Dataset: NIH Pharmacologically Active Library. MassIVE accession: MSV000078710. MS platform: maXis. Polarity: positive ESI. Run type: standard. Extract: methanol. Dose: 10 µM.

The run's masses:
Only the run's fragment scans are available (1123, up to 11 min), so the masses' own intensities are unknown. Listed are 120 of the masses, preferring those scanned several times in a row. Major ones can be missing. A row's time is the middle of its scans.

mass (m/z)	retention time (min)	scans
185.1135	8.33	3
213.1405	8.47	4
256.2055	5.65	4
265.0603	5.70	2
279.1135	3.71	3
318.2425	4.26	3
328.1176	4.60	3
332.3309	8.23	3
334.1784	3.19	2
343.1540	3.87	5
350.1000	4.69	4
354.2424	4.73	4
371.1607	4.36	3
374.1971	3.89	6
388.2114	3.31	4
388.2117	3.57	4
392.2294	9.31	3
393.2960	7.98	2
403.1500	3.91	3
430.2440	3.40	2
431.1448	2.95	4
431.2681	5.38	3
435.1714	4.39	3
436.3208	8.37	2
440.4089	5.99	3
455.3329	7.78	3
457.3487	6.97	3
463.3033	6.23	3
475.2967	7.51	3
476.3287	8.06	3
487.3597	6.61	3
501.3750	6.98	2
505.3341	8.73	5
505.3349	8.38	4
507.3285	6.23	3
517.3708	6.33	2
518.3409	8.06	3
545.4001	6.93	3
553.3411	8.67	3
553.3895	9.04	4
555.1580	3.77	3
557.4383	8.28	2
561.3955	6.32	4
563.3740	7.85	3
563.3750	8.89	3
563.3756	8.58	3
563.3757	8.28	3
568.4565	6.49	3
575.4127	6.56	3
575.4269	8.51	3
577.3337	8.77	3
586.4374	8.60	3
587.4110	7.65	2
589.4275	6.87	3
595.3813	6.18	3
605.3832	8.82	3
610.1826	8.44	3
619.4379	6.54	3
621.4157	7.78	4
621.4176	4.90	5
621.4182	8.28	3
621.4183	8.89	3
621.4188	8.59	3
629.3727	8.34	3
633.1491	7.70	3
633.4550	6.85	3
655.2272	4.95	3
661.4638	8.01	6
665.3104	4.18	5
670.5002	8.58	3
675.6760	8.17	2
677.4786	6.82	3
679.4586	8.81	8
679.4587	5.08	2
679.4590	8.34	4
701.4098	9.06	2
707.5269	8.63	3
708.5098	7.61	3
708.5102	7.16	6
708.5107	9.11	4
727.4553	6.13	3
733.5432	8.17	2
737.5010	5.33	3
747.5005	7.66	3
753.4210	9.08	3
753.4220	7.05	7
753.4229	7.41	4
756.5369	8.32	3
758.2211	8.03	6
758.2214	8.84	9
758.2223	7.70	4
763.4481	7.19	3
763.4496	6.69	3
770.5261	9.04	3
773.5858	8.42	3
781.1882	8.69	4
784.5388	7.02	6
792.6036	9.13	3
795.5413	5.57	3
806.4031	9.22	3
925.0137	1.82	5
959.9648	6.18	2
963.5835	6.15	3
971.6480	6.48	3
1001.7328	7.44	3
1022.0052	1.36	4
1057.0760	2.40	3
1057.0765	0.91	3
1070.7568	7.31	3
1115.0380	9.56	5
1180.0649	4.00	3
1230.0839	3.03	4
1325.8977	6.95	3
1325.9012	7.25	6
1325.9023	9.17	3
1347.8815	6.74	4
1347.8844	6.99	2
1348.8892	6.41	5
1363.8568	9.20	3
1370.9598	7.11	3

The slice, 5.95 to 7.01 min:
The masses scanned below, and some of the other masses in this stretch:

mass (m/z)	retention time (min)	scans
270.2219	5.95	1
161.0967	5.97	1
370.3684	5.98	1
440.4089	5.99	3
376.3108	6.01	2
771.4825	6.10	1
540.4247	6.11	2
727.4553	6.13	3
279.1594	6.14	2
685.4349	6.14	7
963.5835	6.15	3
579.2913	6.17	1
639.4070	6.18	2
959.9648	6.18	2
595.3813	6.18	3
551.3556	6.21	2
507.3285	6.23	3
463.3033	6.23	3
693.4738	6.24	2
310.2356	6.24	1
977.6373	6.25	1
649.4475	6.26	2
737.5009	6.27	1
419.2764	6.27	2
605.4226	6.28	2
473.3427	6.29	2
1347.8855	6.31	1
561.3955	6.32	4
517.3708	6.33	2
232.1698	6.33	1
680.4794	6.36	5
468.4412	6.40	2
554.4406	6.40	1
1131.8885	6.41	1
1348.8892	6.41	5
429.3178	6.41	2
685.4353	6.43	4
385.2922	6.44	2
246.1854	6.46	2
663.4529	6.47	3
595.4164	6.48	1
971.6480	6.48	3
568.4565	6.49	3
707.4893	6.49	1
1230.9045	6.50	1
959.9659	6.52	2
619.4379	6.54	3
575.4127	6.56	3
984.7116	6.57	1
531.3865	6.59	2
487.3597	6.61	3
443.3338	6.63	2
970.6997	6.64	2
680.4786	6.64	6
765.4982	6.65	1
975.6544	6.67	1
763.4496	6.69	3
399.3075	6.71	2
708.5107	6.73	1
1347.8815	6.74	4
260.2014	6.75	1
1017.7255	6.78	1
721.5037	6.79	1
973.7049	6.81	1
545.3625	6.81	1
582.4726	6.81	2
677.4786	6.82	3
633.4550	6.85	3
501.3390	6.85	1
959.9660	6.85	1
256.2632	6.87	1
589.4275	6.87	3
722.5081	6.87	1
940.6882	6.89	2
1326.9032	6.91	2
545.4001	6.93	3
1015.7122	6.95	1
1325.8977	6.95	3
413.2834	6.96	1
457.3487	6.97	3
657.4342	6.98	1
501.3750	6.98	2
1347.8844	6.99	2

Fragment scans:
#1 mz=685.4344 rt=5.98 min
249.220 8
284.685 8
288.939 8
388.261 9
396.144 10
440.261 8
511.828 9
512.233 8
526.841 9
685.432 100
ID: Composition C42H63NaO4P+; not identified further. This ion alone may not settle the call.

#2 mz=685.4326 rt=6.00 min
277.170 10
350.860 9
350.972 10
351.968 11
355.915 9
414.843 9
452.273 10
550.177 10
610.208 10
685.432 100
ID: Composition C42H63NaO4P+; not identified further. This ion alone may not settle the call.

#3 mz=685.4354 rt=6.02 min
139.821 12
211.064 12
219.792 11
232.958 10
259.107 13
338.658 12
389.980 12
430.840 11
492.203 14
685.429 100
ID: Ion formula probably C42H63NaO4P+. This ion alone may not settle the call.

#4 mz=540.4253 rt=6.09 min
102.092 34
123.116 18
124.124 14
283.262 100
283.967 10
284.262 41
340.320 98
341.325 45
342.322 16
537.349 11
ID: Likely formula C31H57NO6 ([M+H]+, ion C31H58NO6+). Class: Fatty Acyls.
Peaks: 340.320 C21H42NO2+; 283.262 C18H35O2+; 123.116 C9H15+; 102.092 C5H12NO+
Possible structures for C31H57NO6 [M+H]+ (probability): CCCCCCCCCCCCCCCC(=O)OCCN1C(C)(C)CC(OC(=O)CCC(=O)O)CC1(C)C (in silico): 23%; something else: 77%

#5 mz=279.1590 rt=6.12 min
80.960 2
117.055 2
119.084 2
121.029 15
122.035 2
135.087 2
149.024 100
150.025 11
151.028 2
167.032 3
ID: Tentatively Dibutyl phthalate, CCCCOC(=O)c1ccccc1C(=O)OCCCC or a related isomer (C16H22O4, [M+H]+). Class: Benzene and substituted derivatives.
Peaks: 149.024 C8H5O3+; 121.029 C7H5O2+

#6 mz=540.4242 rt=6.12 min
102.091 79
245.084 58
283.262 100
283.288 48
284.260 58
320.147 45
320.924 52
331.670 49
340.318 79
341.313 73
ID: Ion formula probably C31H58NO6+. This scan alone may not settle the call. Some main peaks are unassigned, so the spectrum may be mixed.

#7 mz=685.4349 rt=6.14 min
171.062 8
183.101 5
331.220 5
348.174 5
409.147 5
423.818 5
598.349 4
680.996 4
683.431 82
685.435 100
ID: Ion formula probably C42H63NaO4P+. This ion alone may not settle the call.

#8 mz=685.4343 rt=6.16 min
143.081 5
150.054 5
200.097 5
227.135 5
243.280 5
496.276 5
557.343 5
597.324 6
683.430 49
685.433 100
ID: Ion formula probably C42H63NaO4P+. This ion alone may not settle the call.

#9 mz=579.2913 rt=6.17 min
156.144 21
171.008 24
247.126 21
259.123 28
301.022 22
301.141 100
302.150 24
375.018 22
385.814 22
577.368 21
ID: Appears at about the same time as scan 5, and together they fit one molecule, C16H22O4, as [M+H]+ there and [2M+Na]+ here. That would make the ion C32H44NaO8+.

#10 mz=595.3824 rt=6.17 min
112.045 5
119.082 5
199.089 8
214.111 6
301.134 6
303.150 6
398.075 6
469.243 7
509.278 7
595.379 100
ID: Ion formula probably C33H55O9+. This scan alone may not settle the call.

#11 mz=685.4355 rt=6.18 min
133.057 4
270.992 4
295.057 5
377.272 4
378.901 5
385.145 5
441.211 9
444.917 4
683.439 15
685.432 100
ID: Composition C42H63NaO4P+; not identified further. This ion alone may not settle the call.

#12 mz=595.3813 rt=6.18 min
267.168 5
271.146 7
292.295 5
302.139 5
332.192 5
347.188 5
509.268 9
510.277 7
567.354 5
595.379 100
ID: Ion formula probably C33H55O9+. This scan alone may not settle the call.

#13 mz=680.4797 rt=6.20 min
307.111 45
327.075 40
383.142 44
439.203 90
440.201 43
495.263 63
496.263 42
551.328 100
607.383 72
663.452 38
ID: Ion formula probably C42H67NO4P+.
Peaks: 663.452 C42H64O4P+ (loss of NH3); 607.383 C38H56O4P+ (loss of C4H11N); 551.328 C34H48O4P+; 496.263 C29H39NO4P+; 495.263 C30H40O4P+; 440.201 C25H31NO4P+; 439.203 C26H32O4P+; 383.142 C22H24O4P+; 327.075 C18H16O4P+

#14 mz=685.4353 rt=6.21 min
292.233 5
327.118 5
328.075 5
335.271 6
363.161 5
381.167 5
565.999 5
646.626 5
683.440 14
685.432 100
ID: Ion formula probably C42H63NaO4P+. This ion alone may not settle the call.

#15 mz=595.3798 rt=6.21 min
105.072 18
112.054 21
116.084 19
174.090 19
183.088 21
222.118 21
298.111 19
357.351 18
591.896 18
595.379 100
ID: Ion formula probably C33H55O9+. This scan alone may not settle the call. Some main peaks are unassigned, so the spectrum may be mixed.

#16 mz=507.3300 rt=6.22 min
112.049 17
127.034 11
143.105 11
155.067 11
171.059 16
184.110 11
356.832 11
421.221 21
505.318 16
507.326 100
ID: Ion formula probably C29H47O7+. This scan alone may not settle the call.

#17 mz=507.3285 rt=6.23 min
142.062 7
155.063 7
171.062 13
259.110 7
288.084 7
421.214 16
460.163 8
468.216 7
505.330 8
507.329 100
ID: Ion formula probably C29H47O7+. This scan alone may not settle the call.

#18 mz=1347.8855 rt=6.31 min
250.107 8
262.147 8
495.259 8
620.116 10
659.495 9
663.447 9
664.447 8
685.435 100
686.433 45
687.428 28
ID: Ion formula probably C84H126NaO8P2+. This ion alone may not settle the call. Some main peaks are unassigned, so the spectrum may be mixed.

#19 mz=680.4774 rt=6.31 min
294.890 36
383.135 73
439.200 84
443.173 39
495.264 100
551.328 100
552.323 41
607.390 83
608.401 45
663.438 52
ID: Ion formula probably C42H67NO4P+. This ion alone may not settle the call.

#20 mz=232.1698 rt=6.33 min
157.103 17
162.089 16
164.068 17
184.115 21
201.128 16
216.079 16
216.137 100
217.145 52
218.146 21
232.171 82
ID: Ion formula probably C15H22NO+.

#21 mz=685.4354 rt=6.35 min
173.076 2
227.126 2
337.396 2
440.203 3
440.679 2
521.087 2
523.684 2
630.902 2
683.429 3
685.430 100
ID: Composition C42H63NaO4P+; not identified further. This ion alone may not settle the call.

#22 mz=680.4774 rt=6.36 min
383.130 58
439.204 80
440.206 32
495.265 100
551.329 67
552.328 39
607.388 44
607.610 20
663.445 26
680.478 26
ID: Ion formula probably C42H67NO4P+. This ion alone may not settle the call.
Peaks: 680.478 C42H67NO4P+ (precursor); 663.445 C42H64O4P+ (loss of NH3); 607.388 C38H56O4P+ (loss of C4H11N); 552.328 C33H47NO4P+; 551.329 C34H48O4P+; 495.265 C30H40O4P+; 439.204 C26H32O4P+

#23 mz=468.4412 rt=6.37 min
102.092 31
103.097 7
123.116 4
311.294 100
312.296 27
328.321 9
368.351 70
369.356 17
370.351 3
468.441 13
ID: Tentatively CCCCCCCCCCCCCCCCCC(=O)OCCN1C(C)(C)CC(O)CC1(C)C or a related isomer (C29H57NO3, [M+H]+). Class: Fatty Acyls.
Peaks: 468.441 C29H58NO3+ (precursor); 368.351 C23H46NO2+; 328.321 C20H42NO2+; 311.294 C20H39O2+; 123.116 C9H15+; 102.092 C5H12NO+

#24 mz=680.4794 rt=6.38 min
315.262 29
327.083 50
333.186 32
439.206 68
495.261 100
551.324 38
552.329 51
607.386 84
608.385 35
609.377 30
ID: Ion formula probably C42H67NO4P+.
Peaks: 608.385 C37H55NO4P+ (loss of C5H12); 607.386 C38H56O4P+ (loss of C4H11N); 551.324 C34H48O4P+; 495.261 C30H40O4P+; 439.206 C26H32O4P+

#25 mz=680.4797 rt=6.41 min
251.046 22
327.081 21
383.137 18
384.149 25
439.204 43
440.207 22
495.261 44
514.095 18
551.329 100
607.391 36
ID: [M+NH4]+ of C42H63O4P; best candidate, uncertain: Tris(2,4-di-tert-butylphenyl)phosphate, CC(C)(C)c1ccc(OP(=O)(Oc2ccc(C(C)(C)C)cc2C(C)(C)C)Oc2ccc(C(C)(C)C)cc2C(C)(C)C)c(C(C)(C)C)c1.
Peaks: 607.391 C38H56O4P+ (loss of C4H11N); 551.329 C34H48O4P+; 495.261 C30H40O4P+; 439.204 C26H32O4P+; 383.137 C22H24O4P+
Possible structures for C42H63O4P [M+NH4]+ (probability): Tris(2,4-di-tert-butylphenyl)phosphate, CC(C)(C)c1ccc(OP(=O)(Oc2ccc(C(C)(C)C)cc2C(C)(C)C)Oc2ccc(C(C)(C)C)cc2C(C)(C)C)c(C(C)(C)C)c1: 60%; something else: 40%

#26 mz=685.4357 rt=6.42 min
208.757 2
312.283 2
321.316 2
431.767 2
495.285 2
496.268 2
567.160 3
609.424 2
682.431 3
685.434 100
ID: Composition C42H63NaO4P+; not identified further. This ion alone may not settle the call.

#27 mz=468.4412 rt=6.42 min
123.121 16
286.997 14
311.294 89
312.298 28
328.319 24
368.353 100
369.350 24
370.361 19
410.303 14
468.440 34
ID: Ion formula probably C29H58NO3+.
Peaks: 468.440 C29H58NO3+ (precursor); 369.350 C27H45+; 368.353 C23H46NO2+; 328.319 C20H42NO2+; 311.294 C20H39O2+

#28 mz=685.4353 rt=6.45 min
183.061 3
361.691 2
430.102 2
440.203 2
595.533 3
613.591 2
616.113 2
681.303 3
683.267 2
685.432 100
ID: Composition C42H63NaO4P+; not identified further. This ion alone may not settle the call.

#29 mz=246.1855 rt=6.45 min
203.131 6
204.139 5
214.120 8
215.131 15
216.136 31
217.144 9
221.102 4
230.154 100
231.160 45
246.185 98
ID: Likely formula C16H23NO ([M+H]+, ion C16H24NO+).
Peaks: 246.185 C16H24NO+ (precursor); 230.154 C15H20NO+ (loss of CH4); 216.136 C14H18NO+ (loss of C2H6); 204.139 C13H18NO+ (loss of C3H6)
Possible structures for C16H23NO [M+H]+ (probability): 5,7-ditert-butyl-2-methyl-1,3-benzoxazole, Cc1nc2cc(C(C)(C)C)cc(C(C)(C)C)c2o1: 33%; 6,8-ditert-butyl-2H-pyrano[2,3-c]pyridine, CC(C)(C)c1cc2c(c(C(C)(C)C)n1)OCC=C2: 4%; something else: 63%

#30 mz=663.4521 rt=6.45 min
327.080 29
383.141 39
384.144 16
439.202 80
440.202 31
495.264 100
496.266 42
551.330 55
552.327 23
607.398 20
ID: [M+H]+ of C42H63O4P, probably Tris(2,4-di-tert-butylphenyl)phosphate, CC(C)(C)c1ccc(OP(=O)(Oc2ccc(C(C)(C)C)cc2C(C)(C)C)Oc2ccc(C(C)(C)C)cc2C(C)(C)C)c(C(C)(C)C)c1. Class: Organic phosphoric acids and derivatives.
Peaks: 551.330 C34H48O4P+; 495.264 C30H40O4P+; 439.202 C26H32O4P+; 383.141 C22H24O4P+
Possible structures for C42H63O4P [M+H]+ (probability): Tris(2,4-di-tert-butylphenyl)phosphate, CC(C)(C)c1ccc(OP(=O)(Oc2ccc(C(C)(C)C)cc2C(C)(C)C)Oc2ccc(C(C)(C)C)cc2C(C)(C)C)c(C(C)(C)C)c1: 80%; something else: 20%

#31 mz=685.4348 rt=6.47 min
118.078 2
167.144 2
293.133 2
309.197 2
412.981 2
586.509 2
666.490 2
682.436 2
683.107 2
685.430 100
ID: Composition C42H63NaO4P+; not identified further. This ion alone may not settle the call.

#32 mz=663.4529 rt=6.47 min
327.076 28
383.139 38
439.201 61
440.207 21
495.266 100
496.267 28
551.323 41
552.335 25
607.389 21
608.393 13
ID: Tentatively Tris(2,4-di-tert-butylphenyl)phosphate, CC(C)(C)c1ccc(OP(=O)(Oc2ccc(C(C)(C)C)cc2C(C)(C)C)Oc2ccc(C(C)(C)C)cc2C(C)(C)C)c(C(C)(C)C)c1 or a related isomer (C42H63O4P, [M+H]+).
Peaks: 607.389 C38H56O4P+ (loss of C4H8); 551.323 C34H48O4P+; 495.266 C30H40O4P+; 439.201 C26H32O4P+; 383.139 C22H24O4P+
Possible structures for C42H63O4P [M+H]+ (probability): Tris(2,4-di-tert-butylphenyl)phosphate, CC(C)(C)c1ccc(OP(=O)(Oc2ccc(C(C)(C)C)cc2C(C)(C)C)Oc2ccc(C(C)(C)C)cc2C(C)(C)C)c(C(C)(C)C)c1: 35%; tris(2,5-ditert-butylphenyl) phosphate, CC(C)(C)c1ccc(C(C)(C)C)c(OP(=O)(Oc2cc(C(C)(C)C)ccc2C(C)(C)C)Oc2cc(C(C)(C)C)ccc2C(C)(C)C)c1: 4%; tris(2,3-ditert-butylphenyl) phosphate, CC(C)(C)c1cccc(OP(=O)(Oc2cccc(C(C)(C)C)c2C(C)(C)C)Oc2cccc(C(C)(C)C)c2C(C)(C)C)c1C(C)(C)C: 4%; something else: 57%

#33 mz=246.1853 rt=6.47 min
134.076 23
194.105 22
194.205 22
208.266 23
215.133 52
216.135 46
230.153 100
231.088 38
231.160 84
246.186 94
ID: Ion formula probably C16H24NO+.

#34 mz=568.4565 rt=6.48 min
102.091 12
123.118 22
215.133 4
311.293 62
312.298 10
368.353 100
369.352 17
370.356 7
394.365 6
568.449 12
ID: Likely formula C33H61NO6 ([M+H]+, ion C33H62NO6+).
Peaks: 568.449 C33H62NO6+ (precursor); 394.365 C25H48NO2+; 368.353 C23H46NO2+; 311.293 C20H39O2+; 123.118 C9H15+; 102.091 C5H12NO+
Possible structures for C33H61NO6 [M+H]+ (probability): CCCCCCCCCCCCCCCCCC(=O)OCCN1C(C)(C)CC(OC(=O)CCC(=O)O)CC1(C)C (in silico): 22%; something else: 78%

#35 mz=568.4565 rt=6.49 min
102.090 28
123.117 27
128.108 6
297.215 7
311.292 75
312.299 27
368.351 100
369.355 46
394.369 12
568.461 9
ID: Likely formula C33H61NO6 ([M+H]+, ion C33H62NO6+).
Peaks: 568.461 C33H62NO6+ (precursor); 394.369 C25H48NO2+; 368.351 C23H46NO2+; 311.292 C20H39O2+; 128.108 C7H14NO+; 123.117 C9H15+; 102.090 C5H12NO+
Possible structures for C33H61NO6 [M+H]+ (probability): CCCCCCCCCCCCCCCCCC(=O)OCCN1C(C)(C)CC(OC(=O)CCC(=O)O)CC1(C)C (in silico): 22%; something else: 78%

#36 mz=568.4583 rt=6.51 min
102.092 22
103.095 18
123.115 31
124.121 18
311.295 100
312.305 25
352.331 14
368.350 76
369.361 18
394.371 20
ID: Likely formula C33H61NO6 ([M+H]+, ion C33H62NO6+). This scan alone may not settle the call.
Peaks: 394.371 C25H48NO2+; 368.350 C23H46NO2+; 311.295 C20H39O2+; 123.115 C9H15+; 102.092 C5H12NO+
Possible structures for C33H61NO6 [M+H]+ (probability): CCCCCCCCCCCCCCCCCC(=O)OCCN1C(C)(C)CC(OC(=O)CCC(=O)O)CC1(C)C (in silico): 18%; something else: 82%

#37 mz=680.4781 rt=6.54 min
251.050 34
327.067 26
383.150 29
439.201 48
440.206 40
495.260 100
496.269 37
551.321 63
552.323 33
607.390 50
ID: Ion formula probably C42H67NO4P+. This ion alone may not settle the call.
Peaks: 607.390 C38H56O4P+ (loss of C4H11N); 552.323 C33H47NO4P+; 551.321 C34H48O4P+; 495.260 C30H40O4P+; 439.201 C26H32O4P+

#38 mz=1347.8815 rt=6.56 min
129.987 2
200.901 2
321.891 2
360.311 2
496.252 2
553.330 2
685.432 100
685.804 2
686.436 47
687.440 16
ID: Composition C84H126NaO8P2+; not identified further. This ion alone may not settle the call. Some main peaks are unassigned, so the spectrum may be mixed.

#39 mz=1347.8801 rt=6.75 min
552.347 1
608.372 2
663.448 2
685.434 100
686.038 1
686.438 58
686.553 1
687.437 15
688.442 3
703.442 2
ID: Composition C84H126NaO8P2+; not identified further. This ion alone may not settle the call. Some main peaks are unassigned, so the spectrum may be mixed.

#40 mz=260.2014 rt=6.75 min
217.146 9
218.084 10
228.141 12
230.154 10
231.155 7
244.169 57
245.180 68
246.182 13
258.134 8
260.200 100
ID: Likely formula C17H25NO ([M+H]+, ion C17H26NO+).

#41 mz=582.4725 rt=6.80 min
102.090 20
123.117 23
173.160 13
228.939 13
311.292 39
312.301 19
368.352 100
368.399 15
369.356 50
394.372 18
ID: Ion formula probably C34H64NO6+. This scan alone may not settle the call.
Peaks: 368.352 C23H46NO2+; 311.292 C20H39O2+; 123.117 C9H15+; 102.090 C5H12NO+

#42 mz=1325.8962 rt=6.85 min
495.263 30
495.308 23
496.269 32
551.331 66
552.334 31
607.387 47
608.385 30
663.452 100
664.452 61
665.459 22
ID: Composition C84H127O8P2+; not identified further. This ion alone may not settle the call. Some main peaks are unassigned, so the spectrum may be mixed.

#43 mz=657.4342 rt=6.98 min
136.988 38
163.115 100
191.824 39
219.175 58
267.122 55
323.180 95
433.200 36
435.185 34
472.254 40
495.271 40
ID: Ion formula probably C39H61O8+. This scan alone may not settle the call. Some main peaks are unassigned, so the spectrum may be mixed.

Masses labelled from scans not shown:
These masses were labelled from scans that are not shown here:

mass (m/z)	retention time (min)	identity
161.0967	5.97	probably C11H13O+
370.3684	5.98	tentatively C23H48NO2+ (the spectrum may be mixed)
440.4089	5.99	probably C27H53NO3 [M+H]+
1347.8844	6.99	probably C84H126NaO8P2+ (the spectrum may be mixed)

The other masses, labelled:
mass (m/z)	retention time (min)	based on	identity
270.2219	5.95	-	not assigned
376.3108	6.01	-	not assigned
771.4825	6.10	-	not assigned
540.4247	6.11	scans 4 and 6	probably C31H57NO6 [M+H]+
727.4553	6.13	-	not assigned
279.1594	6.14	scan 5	tentatively Dibutyl phthalate or an isomer, C16H22O4 [M+H]+, usually a lab contaminant
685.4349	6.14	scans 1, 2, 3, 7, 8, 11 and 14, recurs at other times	probably C42H63NaO4P+ (perhaps background, or a peak's tail)
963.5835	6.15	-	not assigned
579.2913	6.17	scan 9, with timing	probably [2M+Na]+ of the molecule that gives 279.1594 (tentatively Dibutyl phthalate or an isomer), usually a lab contaminant
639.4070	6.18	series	probably an ethoxylated polymer, in a series 44.026 Da apart in neutral mass
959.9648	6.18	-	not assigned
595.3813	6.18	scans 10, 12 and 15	tentatively C33H55O9+, in a PEG-type series, so probably a contaminant
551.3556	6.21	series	probably an ethoxylated polymer, in a series 44.026 Da apart in neutral mass
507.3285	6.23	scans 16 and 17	tentatively C29H47O7+, in a PEG-type series, so probably a contaminant
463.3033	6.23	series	probably an ethoxylated polymer, in a series 44.026 Da apart in neutral mass
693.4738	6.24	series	probably an ethoxylated polymer, in a series 44.026 Da apart in neutral mass
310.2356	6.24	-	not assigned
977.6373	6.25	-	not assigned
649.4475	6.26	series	probably an ethoxylated polymer, in a series 44.026 Da apart in neutral mass
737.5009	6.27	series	probably an ethoxylated polymer, in a series 44.026 Da apart in neutral mass
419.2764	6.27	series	probably an ethoxylated polymer, in a series 44.026 Da apart in neutral mass
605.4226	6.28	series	probably an ethoxylated polymer, in a series 44.026 Da apart in neutral mass
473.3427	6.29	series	probably an ethoxylated polymer, in a series 44.026 Da apart in neutral mass
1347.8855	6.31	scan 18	tentatively C84H126NaO8P2+ (the spectrum may be mixed)
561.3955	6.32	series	probably an ethoxylated polymer, in a series 44.026 Da apart in neutral mass
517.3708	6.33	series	probably an ethoxylated polymer, in a series 44.026 Da apart in neutral mass
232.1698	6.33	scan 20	tentatively C15H22NO+
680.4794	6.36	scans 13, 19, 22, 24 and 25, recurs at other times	tentatively Tris(2,4-di-tert-butylphenyl)phosphate, C42H63O4P [M+NH4]+, usually a lab contaminant (perhaps background, or a peak's tail)
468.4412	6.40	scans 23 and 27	tentatively CCCCCCCCCCCCCCCCCC(=O)OCCN1C(C)(C)CC(O)CC1(C)C or an isomer, C29H57NO3 [M+H]+, usually a lab contaminant
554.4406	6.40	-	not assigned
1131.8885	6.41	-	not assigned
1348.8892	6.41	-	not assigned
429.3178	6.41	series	probably an ethoxylated polymer, in a series 44.026 Da apart in neutral mass
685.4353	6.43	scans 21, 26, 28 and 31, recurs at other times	probably C42H63NaO4P+ (perhaps background, or a peak's tail)
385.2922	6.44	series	probably an ethoxylated polymer, in a series 44.026 Da apart in neutral mass
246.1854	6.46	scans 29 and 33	probably C16H23NO [M+H]+
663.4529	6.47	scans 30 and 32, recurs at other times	likely Tris(2,4-di-tert-butylphenyl)phosphate, C42H63O4P [M+H]+, usually a lab contaminant (perhaps background, or a peak's tail)
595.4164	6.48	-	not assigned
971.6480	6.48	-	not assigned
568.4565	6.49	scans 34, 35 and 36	probably C33H61NO6 [M+H]+
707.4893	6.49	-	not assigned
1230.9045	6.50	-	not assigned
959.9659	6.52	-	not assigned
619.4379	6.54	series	probably an ethoxylated polymer, in a series 44.026 Da apart in neutral mass
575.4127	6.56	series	probably an ethoxylated polymer, in a series 44.026 Da apart in neutral mass
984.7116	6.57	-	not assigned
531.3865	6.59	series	probably an ethoxylated polymer, in a series 44.026 Da apart in neutral mass
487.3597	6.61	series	probably an ethoxylated polymer, in a series 44.026 Da apart in neutral mass
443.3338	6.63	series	probably an ethoxylated polymer, in a series 44.026 Da apart in neutral mass
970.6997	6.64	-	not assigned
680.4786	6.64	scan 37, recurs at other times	tentatively C42H67NO4P+ (perhaps background, or a peak's tail)
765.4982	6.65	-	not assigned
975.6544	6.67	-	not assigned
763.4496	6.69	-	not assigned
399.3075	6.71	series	probably an ethoxylated polymer, in a series 44.026 Da apart in neutral mass
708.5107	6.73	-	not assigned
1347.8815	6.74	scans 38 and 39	probably C84H126NaO8P2+ (the spectrum may be mixed)
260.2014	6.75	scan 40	probably C17H25NO [M+H]+
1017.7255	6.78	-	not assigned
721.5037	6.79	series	probably an ethoxylated polymer, in a series 44.026 Da apart in neutral mass
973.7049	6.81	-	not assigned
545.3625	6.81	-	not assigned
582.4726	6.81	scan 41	tentatively C34H64NO6+
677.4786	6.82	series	probably an ethoxylated polymer, in a series 44.026 Da apart in neutral mass
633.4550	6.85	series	probably an ethoxylated polymer, in a series 44.026 Da apart in neutral mass
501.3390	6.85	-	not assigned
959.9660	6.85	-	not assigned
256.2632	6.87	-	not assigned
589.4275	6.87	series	probably an ethoxylated polymer, in a series 44.026 Da apart in neutral mass
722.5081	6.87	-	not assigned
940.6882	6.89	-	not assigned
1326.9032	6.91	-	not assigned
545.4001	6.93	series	probably an ethoxylated polymer, in a series 44.026 Da apart in neutral mass
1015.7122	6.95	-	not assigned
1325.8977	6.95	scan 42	probably C84H127O8P2+ (the spectrum may be mixed)
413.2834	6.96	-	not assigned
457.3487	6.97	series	probably an ethoxylated polymer, in a series 44.026 Da apart in neutral mass
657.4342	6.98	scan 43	tentatively C39H61O8+ (the spectrum may be mixed)
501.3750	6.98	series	probably an ethoxylated polymer, in a series 44.026 Da apart in neutral mass

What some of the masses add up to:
- At 6.14 min, 2 masses probably come from one molecule, tentatively Dibutyl phthalate or an isomer (C16H22O4), usually a lab contaminant: 279.1594 [M+H]+ and 579.2913 [2M+Na]+.